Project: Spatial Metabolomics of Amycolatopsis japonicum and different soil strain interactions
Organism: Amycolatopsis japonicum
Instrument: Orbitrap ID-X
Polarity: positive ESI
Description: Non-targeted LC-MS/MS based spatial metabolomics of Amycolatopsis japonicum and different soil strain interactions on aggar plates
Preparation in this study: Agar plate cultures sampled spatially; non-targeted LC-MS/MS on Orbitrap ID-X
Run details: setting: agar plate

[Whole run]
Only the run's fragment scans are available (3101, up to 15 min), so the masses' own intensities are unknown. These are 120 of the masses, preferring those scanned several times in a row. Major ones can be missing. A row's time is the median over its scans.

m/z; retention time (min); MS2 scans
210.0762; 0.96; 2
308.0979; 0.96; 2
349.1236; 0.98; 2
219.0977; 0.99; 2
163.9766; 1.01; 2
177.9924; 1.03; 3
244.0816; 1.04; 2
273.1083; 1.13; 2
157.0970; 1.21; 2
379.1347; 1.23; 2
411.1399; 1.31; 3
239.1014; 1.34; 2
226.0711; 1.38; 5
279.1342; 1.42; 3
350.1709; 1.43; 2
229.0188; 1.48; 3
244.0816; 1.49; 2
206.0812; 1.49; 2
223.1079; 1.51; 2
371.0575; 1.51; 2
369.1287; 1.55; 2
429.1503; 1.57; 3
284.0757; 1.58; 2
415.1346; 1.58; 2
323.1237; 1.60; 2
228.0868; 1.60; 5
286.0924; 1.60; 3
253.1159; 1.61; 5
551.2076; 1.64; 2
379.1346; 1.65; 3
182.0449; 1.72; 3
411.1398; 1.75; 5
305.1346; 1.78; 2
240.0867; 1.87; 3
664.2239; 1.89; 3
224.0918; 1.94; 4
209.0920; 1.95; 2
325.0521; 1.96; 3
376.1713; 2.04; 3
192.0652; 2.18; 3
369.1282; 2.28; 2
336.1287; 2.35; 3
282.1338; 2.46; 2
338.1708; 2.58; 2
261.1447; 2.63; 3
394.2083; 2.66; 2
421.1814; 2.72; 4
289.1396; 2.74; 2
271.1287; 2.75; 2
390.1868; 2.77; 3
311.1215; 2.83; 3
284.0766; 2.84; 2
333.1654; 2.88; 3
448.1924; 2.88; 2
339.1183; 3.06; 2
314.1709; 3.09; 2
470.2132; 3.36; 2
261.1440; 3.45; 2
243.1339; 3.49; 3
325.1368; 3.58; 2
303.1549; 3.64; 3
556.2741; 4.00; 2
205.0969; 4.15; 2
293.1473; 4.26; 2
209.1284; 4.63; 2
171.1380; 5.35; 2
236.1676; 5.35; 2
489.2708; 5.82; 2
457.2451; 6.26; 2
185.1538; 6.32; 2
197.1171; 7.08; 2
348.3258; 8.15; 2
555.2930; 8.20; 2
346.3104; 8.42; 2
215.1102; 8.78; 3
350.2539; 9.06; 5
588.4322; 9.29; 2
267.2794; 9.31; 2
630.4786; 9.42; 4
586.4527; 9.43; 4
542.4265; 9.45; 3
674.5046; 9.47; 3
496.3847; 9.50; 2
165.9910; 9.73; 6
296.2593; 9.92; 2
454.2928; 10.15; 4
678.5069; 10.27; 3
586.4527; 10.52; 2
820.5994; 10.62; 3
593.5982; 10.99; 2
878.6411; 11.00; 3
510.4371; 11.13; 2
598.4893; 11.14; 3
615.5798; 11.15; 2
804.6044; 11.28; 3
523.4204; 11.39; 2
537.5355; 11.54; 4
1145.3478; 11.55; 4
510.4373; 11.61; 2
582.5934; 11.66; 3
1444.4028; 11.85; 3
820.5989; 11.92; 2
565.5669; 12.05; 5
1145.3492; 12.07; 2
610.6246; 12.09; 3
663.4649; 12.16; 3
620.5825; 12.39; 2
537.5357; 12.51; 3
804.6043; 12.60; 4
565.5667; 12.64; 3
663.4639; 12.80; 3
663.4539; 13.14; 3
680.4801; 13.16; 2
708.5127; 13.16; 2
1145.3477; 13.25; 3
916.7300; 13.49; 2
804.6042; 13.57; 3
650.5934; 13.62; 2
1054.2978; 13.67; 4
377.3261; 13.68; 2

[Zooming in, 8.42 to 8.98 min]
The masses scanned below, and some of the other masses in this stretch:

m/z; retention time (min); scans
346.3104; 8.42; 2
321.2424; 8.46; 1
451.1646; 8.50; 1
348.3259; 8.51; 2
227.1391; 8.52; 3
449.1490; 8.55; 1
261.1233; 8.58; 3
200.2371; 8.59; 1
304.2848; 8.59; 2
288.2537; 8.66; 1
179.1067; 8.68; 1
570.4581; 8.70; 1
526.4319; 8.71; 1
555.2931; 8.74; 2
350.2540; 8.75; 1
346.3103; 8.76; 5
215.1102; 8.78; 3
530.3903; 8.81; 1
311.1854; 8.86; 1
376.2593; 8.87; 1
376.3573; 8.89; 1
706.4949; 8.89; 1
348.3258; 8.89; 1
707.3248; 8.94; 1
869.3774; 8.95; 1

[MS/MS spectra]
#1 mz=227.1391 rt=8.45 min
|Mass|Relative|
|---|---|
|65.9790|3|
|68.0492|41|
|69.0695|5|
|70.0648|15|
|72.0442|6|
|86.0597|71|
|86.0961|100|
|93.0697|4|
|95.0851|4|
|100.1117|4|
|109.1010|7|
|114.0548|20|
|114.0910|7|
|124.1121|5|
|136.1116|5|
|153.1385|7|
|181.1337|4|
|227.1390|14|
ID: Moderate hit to cyclo(L-Leu-L-4-Hyp), C1(=O)NC(CC(C)C)C(=O)N2CC(O)CC12; C11H18N2O3 as [M+H]+. The formula is firmer than the structure. Belongs to Carboxylic acids and derivatives.
Annotated peaks:
m/z 68.0492 C4H6N+
m/z 69.0695 C5H9+
m/z 70.0648 C4H8N+
m/z 72.0442 C3H6NO+
m/z 86.0597 C4H8NO+
m/z 86.0961 C5H12N+
m/z 93.0697 C7H9+
m/z 114.0548 C5H8NO2+
m/z 114.0910 C6H12NO+
m/z 124.1121 C8H14N+
m/z 136.1116 C9H14N+ (loss of C2H5NO3)
m/z 153.1385 C9H17N2+ (loss of C2H2O3)
m/z 181.1337 C10H17N2O+ (loss of CH2O2)
m/z 227.1390 C11H19N2O3+ (precursor)

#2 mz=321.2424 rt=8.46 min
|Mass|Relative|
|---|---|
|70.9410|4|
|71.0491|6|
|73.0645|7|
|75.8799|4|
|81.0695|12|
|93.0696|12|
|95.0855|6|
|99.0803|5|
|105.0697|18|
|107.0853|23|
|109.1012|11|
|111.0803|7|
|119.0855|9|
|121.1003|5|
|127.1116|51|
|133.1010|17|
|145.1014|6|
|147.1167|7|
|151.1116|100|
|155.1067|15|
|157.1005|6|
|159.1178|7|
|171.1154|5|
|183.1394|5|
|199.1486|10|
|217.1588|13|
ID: Composition C20H33O3+; not identified further.
Annotated peaks:
m/z 71.0491 C4H7O+
m/z 73.0645 C4H9O+
m/z 81.0695 C6H9+
m/z 93.0696 C7H9+
m/z 95.0855 C7H11+
m/z 99.0803 C6H11O+
m/z 105.0697 C8H9+
m/z 107.0853 C8H11+
m/z 109.1012 C8H13+
m/z 111.0803 C7H11O+
m/z 119.0855 C9H11+
m/z 121.1003 C9H13+
m/z 127.1116 C8H15O+
m/z 133.1010 C10H13+
m/z 145.1014 C11H13+
m/z 147.1167 C11H15+
m/z 151.1116 C10H15O+
m/z 155.1067 C9H15O2+
m/z 157.1005 C12H13+
m/z 217.1588 C15H21O+

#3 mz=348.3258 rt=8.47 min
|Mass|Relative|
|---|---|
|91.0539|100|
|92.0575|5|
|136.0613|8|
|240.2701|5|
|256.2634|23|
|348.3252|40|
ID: Composition C23H42NO+; not identified further. Class: Benzene and substituted derivatives.
Annotated peaks:
m/z 91.0539 C7H7+
m/z 256.2634 C16H34NO+ (loss of C7H8)
m/z 348.3252 C23H42NO+ (precursor)

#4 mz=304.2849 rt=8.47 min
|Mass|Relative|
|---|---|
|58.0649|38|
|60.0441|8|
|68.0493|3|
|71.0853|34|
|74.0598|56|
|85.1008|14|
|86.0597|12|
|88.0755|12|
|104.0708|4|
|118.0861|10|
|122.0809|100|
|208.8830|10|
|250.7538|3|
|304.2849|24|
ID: Composition C17H38NO3+; not identified further.
Annotated peaks:
m/z 58.0649 C3H8N+
m/z 60.0441 C2H6NO+
m/z 71.0853 C5H11+
m/z 74.0598 C3H8NO+
m/z 85.1008 C6H13+
m/z 86.0597 C4H8NO+
m/z 88.0755 C4H10NO+
m/z 104.0708 C4H10NO2+
m/z 118.0861 C5H12NO2+
m/z 122.0809 C4H12NO3+
m/z 304.2849 C17H38NO3+ (precursor)

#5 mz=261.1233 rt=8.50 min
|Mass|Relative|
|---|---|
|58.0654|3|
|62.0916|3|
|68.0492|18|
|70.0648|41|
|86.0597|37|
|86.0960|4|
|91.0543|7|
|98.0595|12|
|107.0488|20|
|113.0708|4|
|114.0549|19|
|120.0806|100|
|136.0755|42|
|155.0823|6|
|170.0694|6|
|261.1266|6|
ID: Composition C14H17N2O3+; not identified further. Class: Carboxylic acids and derivatives.
Annotated peaks:
m/z 68.0492 C4H6N+
m/z 70.0648 C4H8N+
m/z 86.0597 C4H8NO+
m/z 91.0543 C7H7+
m/z 98.0595 C5H8NO+
m/z 107.0488 C7H7O+
m/z 114.0549 C5H8NO2+
m/z 120.0806 C8H10N+
m/z 136.0755 C8H10NO+

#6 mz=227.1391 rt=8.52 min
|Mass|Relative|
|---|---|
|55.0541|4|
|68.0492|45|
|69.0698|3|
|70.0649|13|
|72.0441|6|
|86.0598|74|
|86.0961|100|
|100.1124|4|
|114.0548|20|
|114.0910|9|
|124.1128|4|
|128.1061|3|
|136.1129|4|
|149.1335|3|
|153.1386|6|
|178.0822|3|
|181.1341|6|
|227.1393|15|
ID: Formula C11H18N2O3, ion [M+H]+. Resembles cyclo(L-Leu-L-4-Hyp) (CC(C)CC1NC(=O)C2CC(O)CN2C1=O) but not peak for peak; possibly an isomer. Belongs to Organic acids and derivatives / Carboxylic acids and derivatives.
Annotated peaks:
m/z 68.0492 C4H6N+
m/z 69.0698 C5H9+
m/z 70.0649 C4H8N+
m/z 72.0441 C3H6NO+
m/z 86.0598 C4H8NO+
m/z 86.0961 C5H12N+
m/z 114.0548 C5H8NO2+
m/z 114.0910 C6H12NO+
m/z 124.1128 C8H14N+
m/z 128.1061 C7H14NO+ (loss of C4H5NO2)
m/z 153.1386 C9H17N2+ (loss of C2H2O3)
m/z 181.1341 C10H17N2O+ (loss of CH2O2)
m/z 227.1393 C11H19N2O3+ (precursor)

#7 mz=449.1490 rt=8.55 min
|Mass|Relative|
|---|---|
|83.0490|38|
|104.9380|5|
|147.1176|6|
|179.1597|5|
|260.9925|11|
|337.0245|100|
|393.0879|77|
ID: Best ion formula, uncertain: C19H31O8P2+.

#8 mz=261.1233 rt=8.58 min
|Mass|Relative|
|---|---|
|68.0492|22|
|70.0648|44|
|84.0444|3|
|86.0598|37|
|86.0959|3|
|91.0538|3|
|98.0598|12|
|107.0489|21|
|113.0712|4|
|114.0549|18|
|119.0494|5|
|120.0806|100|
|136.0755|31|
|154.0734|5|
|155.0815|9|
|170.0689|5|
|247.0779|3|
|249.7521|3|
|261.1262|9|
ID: Ion C14H17N2O3+, likely [M+H]+ of C14H16N2O3; structure open. Class: Carboxylic acids and derivatives.
Annotated peaks:
m/z 68.0492 C4H6N+
m/z 70.0648 C4H8N+
m/z 86.0598 C4H8NO+
m/z 98.0598 C5H8NO+
m/z 107.0489 C7H7O+
m/z 114.0549 C5H8NO2+
m/z 119.0494 C8H7O+
m/z 120.0806 C8H10N+
m/z 136.0755 C8H10NO+
m/z 155.0815 C7H11N2O2+

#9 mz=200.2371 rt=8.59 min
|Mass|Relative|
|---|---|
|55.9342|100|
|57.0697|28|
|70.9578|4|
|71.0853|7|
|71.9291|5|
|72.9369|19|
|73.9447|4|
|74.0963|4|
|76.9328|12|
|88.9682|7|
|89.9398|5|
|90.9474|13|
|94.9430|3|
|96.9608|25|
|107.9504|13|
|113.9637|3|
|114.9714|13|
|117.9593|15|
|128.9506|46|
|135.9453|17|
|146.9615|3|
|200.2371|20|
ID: Reads as inorganic or metal-containing ion.

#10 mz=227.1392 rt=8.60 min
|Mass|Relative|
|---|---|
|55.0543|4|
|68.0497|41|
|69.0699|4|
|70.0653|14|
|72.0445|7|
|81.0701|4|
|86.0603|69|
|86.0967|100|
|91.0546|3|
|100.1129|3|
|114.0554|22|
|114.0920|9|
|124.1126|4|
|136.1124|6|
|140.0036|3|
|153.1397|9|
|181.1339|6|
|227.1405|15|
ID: Formula C11H18N2O3, ion [M+H]+. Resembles cyclo(L-Leu-L-4-Hyp) (CC(C)CC1NC(=O)C2CC(O)CN2C1=O) but not peak for peak; possibly an isomer.
Annotated peaks:
m/z 68.0497 C4H6N+
m/z 69.0699 C5H9+
m/z 70.0653 C4H8N+
m/z 72.0445 C3H6NO+
m/z 81.0701 C6H9+
m/z 86.0603 C4H8NO+
m/z 86.0967 C5H12N+
m/z 114.0554 C5H8NO2+
m/z 114.0920 C6H12NO+
m/z 124.1126 C8H14N+
m/z 136.1124 C9H14N+ (loss of C2H5NO3)
m/z 181.1339 C10H17N2O+ (loss of CH2O2)
m/z 227.1405 C11H19N2O3+ (precursor)

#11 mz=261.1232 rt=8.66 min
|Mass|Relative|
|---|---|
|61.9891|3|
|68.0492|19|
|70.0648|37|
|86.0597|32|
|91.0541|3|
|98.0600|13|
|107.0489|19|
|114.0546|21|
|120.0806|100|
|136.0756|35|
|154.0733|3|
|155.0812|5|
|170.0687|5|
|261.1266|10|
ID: Ion C14H17N2O3+, likely [M+H]+ of C14H16N2O3; structure open. Class: Carboxylic acids and derivatives.
Annotated peaks:
m/z 68.0492 C4H6N+
m/z 70.0648 C4H8N+
m/z 86.0597 C4H8NO+
m/z 98.0600 C5H8NO+
m/z 107.0489 C7H7O+
m/z 114.0546 C5H8NO2+
m/z 120.0806 C8H10N+
m/z 136.0756 C8H10NO+
m/z 155.0812 C7H11N2O2+

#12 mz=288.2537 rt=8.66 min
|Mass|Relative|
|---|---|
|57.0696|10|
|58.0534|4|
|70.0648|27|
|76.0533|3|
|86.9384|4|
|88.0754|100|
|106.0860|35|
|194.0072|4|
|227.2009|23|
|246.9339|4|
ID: Putatively Lauryl diethanolamide (C16H33NO3, [M+H]+): CCCCCCCCCCCC(=O)N(CCO)CCO Chain isomers are possible.
Annotated peaks:
m/z 57.0696 C4H9+
m/z 70.0648 C4H8N+
m/z 88.0754 C4H10NO+
m/z 106.0860 C4H12NO2+
m/z 227.2009 C14H27O2+ (loss of C2H7NO)

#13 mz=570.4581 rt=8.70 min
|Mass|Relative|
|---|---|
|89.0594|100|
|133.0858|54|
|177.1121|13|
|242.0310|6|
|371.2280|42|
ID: Ion C29H64NO9+, likely [M+NH4]+ of C29H60O9; structure open. Class: Organooxygen compounds.
Candidates for C29H60O9 [M+NH4]+, with the chance of each:
CCCCCCCCCCCC(C)OCCOCCOCCOCCOCCOCCOCCOCCO: 0.26
CCCCCCCCCCCCCOCCOCCOCCOCCOCCOCCOCCOCCO: 0.14
CCCCCCCCCCC(CC)OCCOCCOCCOCCOCCOCCOCCOCCO (in silico): 0.04
CCCCCCC(CCCCCC)OCCOCCOCCOCCOCCOCCOCCOCCO (in silico): 0.03
none of these: 0.53
Annotated peaks:
m/z 89.0594 C4H9O2+
m/z 133.0858 C6H13O3+
m/z 177.1121 C8H17O4+
m/z 371.2280 C16H35O9+

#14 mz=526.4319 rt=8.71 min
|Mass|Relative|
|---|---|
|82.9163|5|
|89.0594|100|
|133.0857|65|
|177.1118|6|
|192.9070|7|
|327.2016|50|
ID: Ion C27H60NO8+, likely [M+NH4]+ of C27H56O8; structure open. Class: Organooxygen compounds.
Candidates for C27H56O8 [M+NH4]+, with the chance of each:
CCCCCCCCCCCCCOCCOCCOCCOCCOCCOCCOCCO: 0.19
CCCCCCCCCCCC(C)OCCOCCOCCOCCOCCOCCOCCO (in silico): 0.10
none of these: 0.71
Annotated peaks:
m/z 327.2016 C14H31O8+

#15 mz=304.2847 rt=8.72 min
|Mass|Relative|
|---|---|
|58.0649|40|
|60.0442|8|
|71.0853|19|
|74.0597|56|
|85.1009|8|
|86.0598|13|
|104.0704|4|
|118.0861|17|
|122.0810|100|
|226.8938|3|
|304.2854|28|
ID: Composition C17H38NO3+; not identified further.
Annotated peaks:
m/z 58.0649 C3H8N+
m/z 60.0442 C2H6NO+
m/z 71.0853 C5H11+
m/z 74.0597 C3H8NO+
m/z 85.1009 C6H13+
m/z 86.0598 C4H8NO+
m/z 118.0861 C5H12NO2+
m/z 122.0810 C4H12NO3+
m/z 304.2854 C17H38NO3+ (precursor)

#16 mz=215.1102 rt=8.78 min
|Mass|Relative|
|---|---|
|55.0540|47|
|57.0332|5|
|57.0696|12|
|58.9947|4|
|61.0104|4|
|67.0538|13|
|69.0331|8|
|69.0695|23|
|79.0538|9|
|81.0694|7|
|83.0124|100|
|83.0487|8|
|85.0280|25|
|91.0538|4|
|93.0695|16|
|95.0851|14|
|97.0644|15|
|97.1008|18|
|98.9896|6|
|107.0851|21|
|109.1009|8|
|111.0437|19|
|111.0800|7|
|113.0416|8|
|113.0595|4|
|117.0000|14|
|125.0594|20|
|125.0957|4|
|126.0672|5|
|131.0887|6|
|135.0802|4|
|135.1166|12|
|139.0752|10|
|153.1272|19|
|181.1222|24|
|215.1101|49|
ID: Ion C11H19O2S+, likely [M+H]+ of C11H18O2S; structure open.
Annotated peaks:
m/z 55.0540 C4H7+
m/z 57.0332 C3H5O+
m/z 57.0696 C4H9+
m/z 58.9947 C2H3S+
m/z 67.0538 C5H7+
m/z 69.0331 C4H5O+
m/z 69.0695 C5H9+
m/z 79.0538 C6H7+
m/z 81.0694 C6H9+
m/z 83.0124 C4H3O2+
m/z 83.0487 C5H7O+
m/z 85.0280 C4H5O2+
m/z 91.0538 C7H7+
m/z 93.0695 C7H9+
m/z 95.0851 C7H11+
m/z 97.0644 C6H9O+
m/z 97.1008 C7H13+
m/z 98.9896 C4H3OS+
m/z 107.0851 C8H11+
m/z 109.1009 C8H13+
m/z 111.0437 C6H7O2+
m/z 111.0800 C7H11O+
m/z 113.0416 C6H9S+
m/z 117.0000 C4H5O2S+ (loss of C7H14)
m/z 125.0594 C7H9O2+ (loss of C4H10S)
m/z 131.0887 C7H15S+ (loss of C4H4O2)
m/z 135.0802 C9H11O+
m/z 135.1166 C10H15+ (loss of CH4O2S)
m/z 139.0752 C8H11O2+ (loss of C3H8S)
m/z 153.1272 C10H17O+ (loss of CH2OS)
m/z 181.1222 C11H17O2+ (loss of H2S)
m/z 215.1101 C11H19O2S+ (precursor)

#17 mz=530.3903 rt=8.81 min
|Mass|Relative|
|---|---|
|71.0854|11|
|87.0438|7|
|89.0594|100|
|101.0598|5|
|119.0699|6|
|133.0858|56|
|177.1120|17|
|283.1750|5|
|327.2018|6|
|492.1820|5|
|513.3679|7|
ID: Ion C25H56NO10+, likely [M+NH4]+ of C25H52O10; structure open.
Candidates for C25H52O10 [M+NH4]+, with the chance of each:
CCCCCCCCOCC(O)COCCOCCOCCOCCOCCOCCOCCO (in silico): 0.06
CCCCC(CC)COCC(O)COCCOCCOCCOCCOCCOCCOCCO (in silico): 0.04
none of these: 0.90
Annotated peaks:
m/z 71.0854 C5H11+
m/z 87.0438 C4H7O2+
m/z 89.0594 C4H9O2+
m/z 101.0598 C5H9O2+
m/z 119.0699 C5H11O3+
m/z 133.0858 C6H13O3+
m/z 177.1120 C8H17O4+
m/z 283.1750 C12H27O7+
m/z 327.2018 C14H31O8+

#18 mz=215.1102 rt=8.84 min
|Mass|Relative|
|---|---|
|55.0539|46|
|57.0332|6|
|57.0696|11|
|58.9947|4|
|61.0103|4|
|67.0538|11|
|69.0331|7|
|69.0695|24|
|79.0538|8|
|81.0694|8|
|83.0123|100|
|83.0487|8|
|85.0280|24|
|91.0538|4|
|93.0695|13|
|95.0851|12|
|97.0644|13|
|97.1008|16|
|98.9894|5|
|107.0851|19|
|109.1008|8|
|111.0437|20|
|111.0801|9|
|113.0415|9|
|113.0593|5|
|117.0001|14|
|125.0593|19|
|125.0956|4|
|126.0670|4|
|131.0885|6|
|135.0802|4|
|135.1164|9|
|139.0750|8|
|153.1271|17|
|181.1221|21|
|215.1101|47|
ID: Ion C11H19O2S+, likely [M+H]+ of C11H18O2S; structure open.
Annotated peaks:
m/z 55.0539 C4H7+
m/z 57.0332 C3H5O+
m/z 57.0696 C4H9+
m/z 67.0538 C5H7+
m/z 69.0331 C4H5O+
m/z 69.0695 C5H9+
m/z 79.0538 C6H7+
m/z 81.0694 C6H9+
m/z 83.0123 C4H3O2+
m/z 83.0487 C5H7O+
m/z 85.0280 C4H5O2+
m/z 91.0538 C7H7+
m/z 93.0695 C7H9+
m/z 95.0851 C7H11+
m/z 97.0644 C6H9O+
m/z 97.1008 C7H13+
m/z 98.9894 C4H3OS+
m/z 107.0851 C8H11+
m/z 109.1008 C8H13+
m/z 111.0437 C6H7O2+
m/z 111.0801 C7H11O+
m/z 113.0415 C6H9S+
m/z 113.0593 C6H9O2+
m/z 117.0001 C4H5O2S+ (loss of C7H14)
m/z 125.0593 C7H9O2+ (loss of C4H10S)
m/z 125.0956 C8H13O+ (loss of C3H6OS)
m/z 131.0885 C7H15S+ (loss of C4H4O2)
m/z 135.0802 C9H11O+
m/z 135.1164 C10H15+ (loss of CH4O2S)
m/z 139.0750 C8H11O2+ (loss of C3H8S)
m/z 153.1271 C10H17O+ (loss of CH2OS)
m/z 181.1221 C11H17O2+ (loss of H2S)
m/z 215.1101 C11H19O2S+ (precursor)

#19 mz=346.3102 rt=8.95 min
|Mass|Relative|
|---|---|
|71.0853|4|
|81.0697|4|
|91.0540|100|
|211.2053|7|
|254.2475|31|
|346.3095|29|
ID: Ion C23H40NO+, likely [M]+ of C23H40NO; structure open.
Candidates for C23H40NO [M]+, with the chance of each:
CC(=O)CCCCCCCCCCCC[N+](C)(C)Cc1ccccc1: 0.06
CCCCCCCCCCCC(=O)CC[N+](C)(C)Cc1ccccc1 (in silico): 0.04
CCCCCCCCC(=O)CCCCC[N+](C)(C)Cc1ccccc1 (in silico): 0.03
none of these: 0.87
Annotated peaks:
m/z 71.0853 C5H11+
m/z 91.0540 C7H7+
m/z 211.2053 C14H27O+
m/z 254.2475 C16H32NO+ (loss of C7H8)
m/z 346.3095 C23H40NO+ (precursor)

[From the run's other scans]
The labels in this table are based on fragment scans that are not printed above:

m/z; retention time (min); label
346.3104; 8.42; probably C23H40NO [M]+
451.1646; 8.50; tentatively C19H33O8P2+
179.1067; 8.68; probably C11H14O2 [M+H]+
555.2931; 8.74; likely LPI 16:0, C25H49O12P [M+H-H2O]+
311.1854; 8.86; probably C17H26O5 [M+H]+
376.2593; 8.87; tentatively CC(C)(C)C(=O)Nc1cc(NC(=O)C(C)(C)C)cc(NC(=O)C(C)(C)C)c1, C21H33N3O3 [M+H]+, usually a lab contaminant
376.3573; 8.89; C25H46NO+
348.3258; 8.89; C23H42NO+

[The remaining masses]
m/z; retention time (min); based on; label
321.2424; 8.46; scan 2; C20H33O3+
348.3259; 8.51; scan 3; C23H42NO+
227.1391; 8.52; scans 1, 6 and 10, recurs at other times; tentatively cyclo(L-Leu-L-4-Hyp) or an isomer, C11H18N2O3 [M+H]+ (perhaps background, or a peak's tail)
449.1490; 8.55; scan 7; tentatively C19H31O8P2+
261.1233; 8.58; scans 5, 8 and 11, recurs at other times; probably C14H16N2O3 [M+H]+ (perhaps background, or a peak's tail)
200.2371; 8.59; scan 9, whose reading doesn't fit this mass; unknown
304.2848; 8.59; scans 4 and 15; C17H38NO3+
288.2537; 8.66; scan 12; putatively Lauryl diethanolamide or an isomer, C16H33NO3 [M+H]+, usually a lab contaminant
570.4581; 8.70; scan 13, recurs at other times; probably C29H60O9 [M+NH4]+ (perhaps background, or a peak's tail)
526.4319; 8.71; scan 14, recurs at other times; probably C27H56O8 [M+NH4]+ (perhaps background, or a peak's tail)
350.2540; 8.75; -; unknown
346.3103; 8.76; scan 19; probably C23H40NO [M]+
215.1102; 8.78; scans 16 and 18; probably C11H18O2S [M+H]+
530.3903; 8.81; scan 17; probably C25H52O10 [M+NH4]+
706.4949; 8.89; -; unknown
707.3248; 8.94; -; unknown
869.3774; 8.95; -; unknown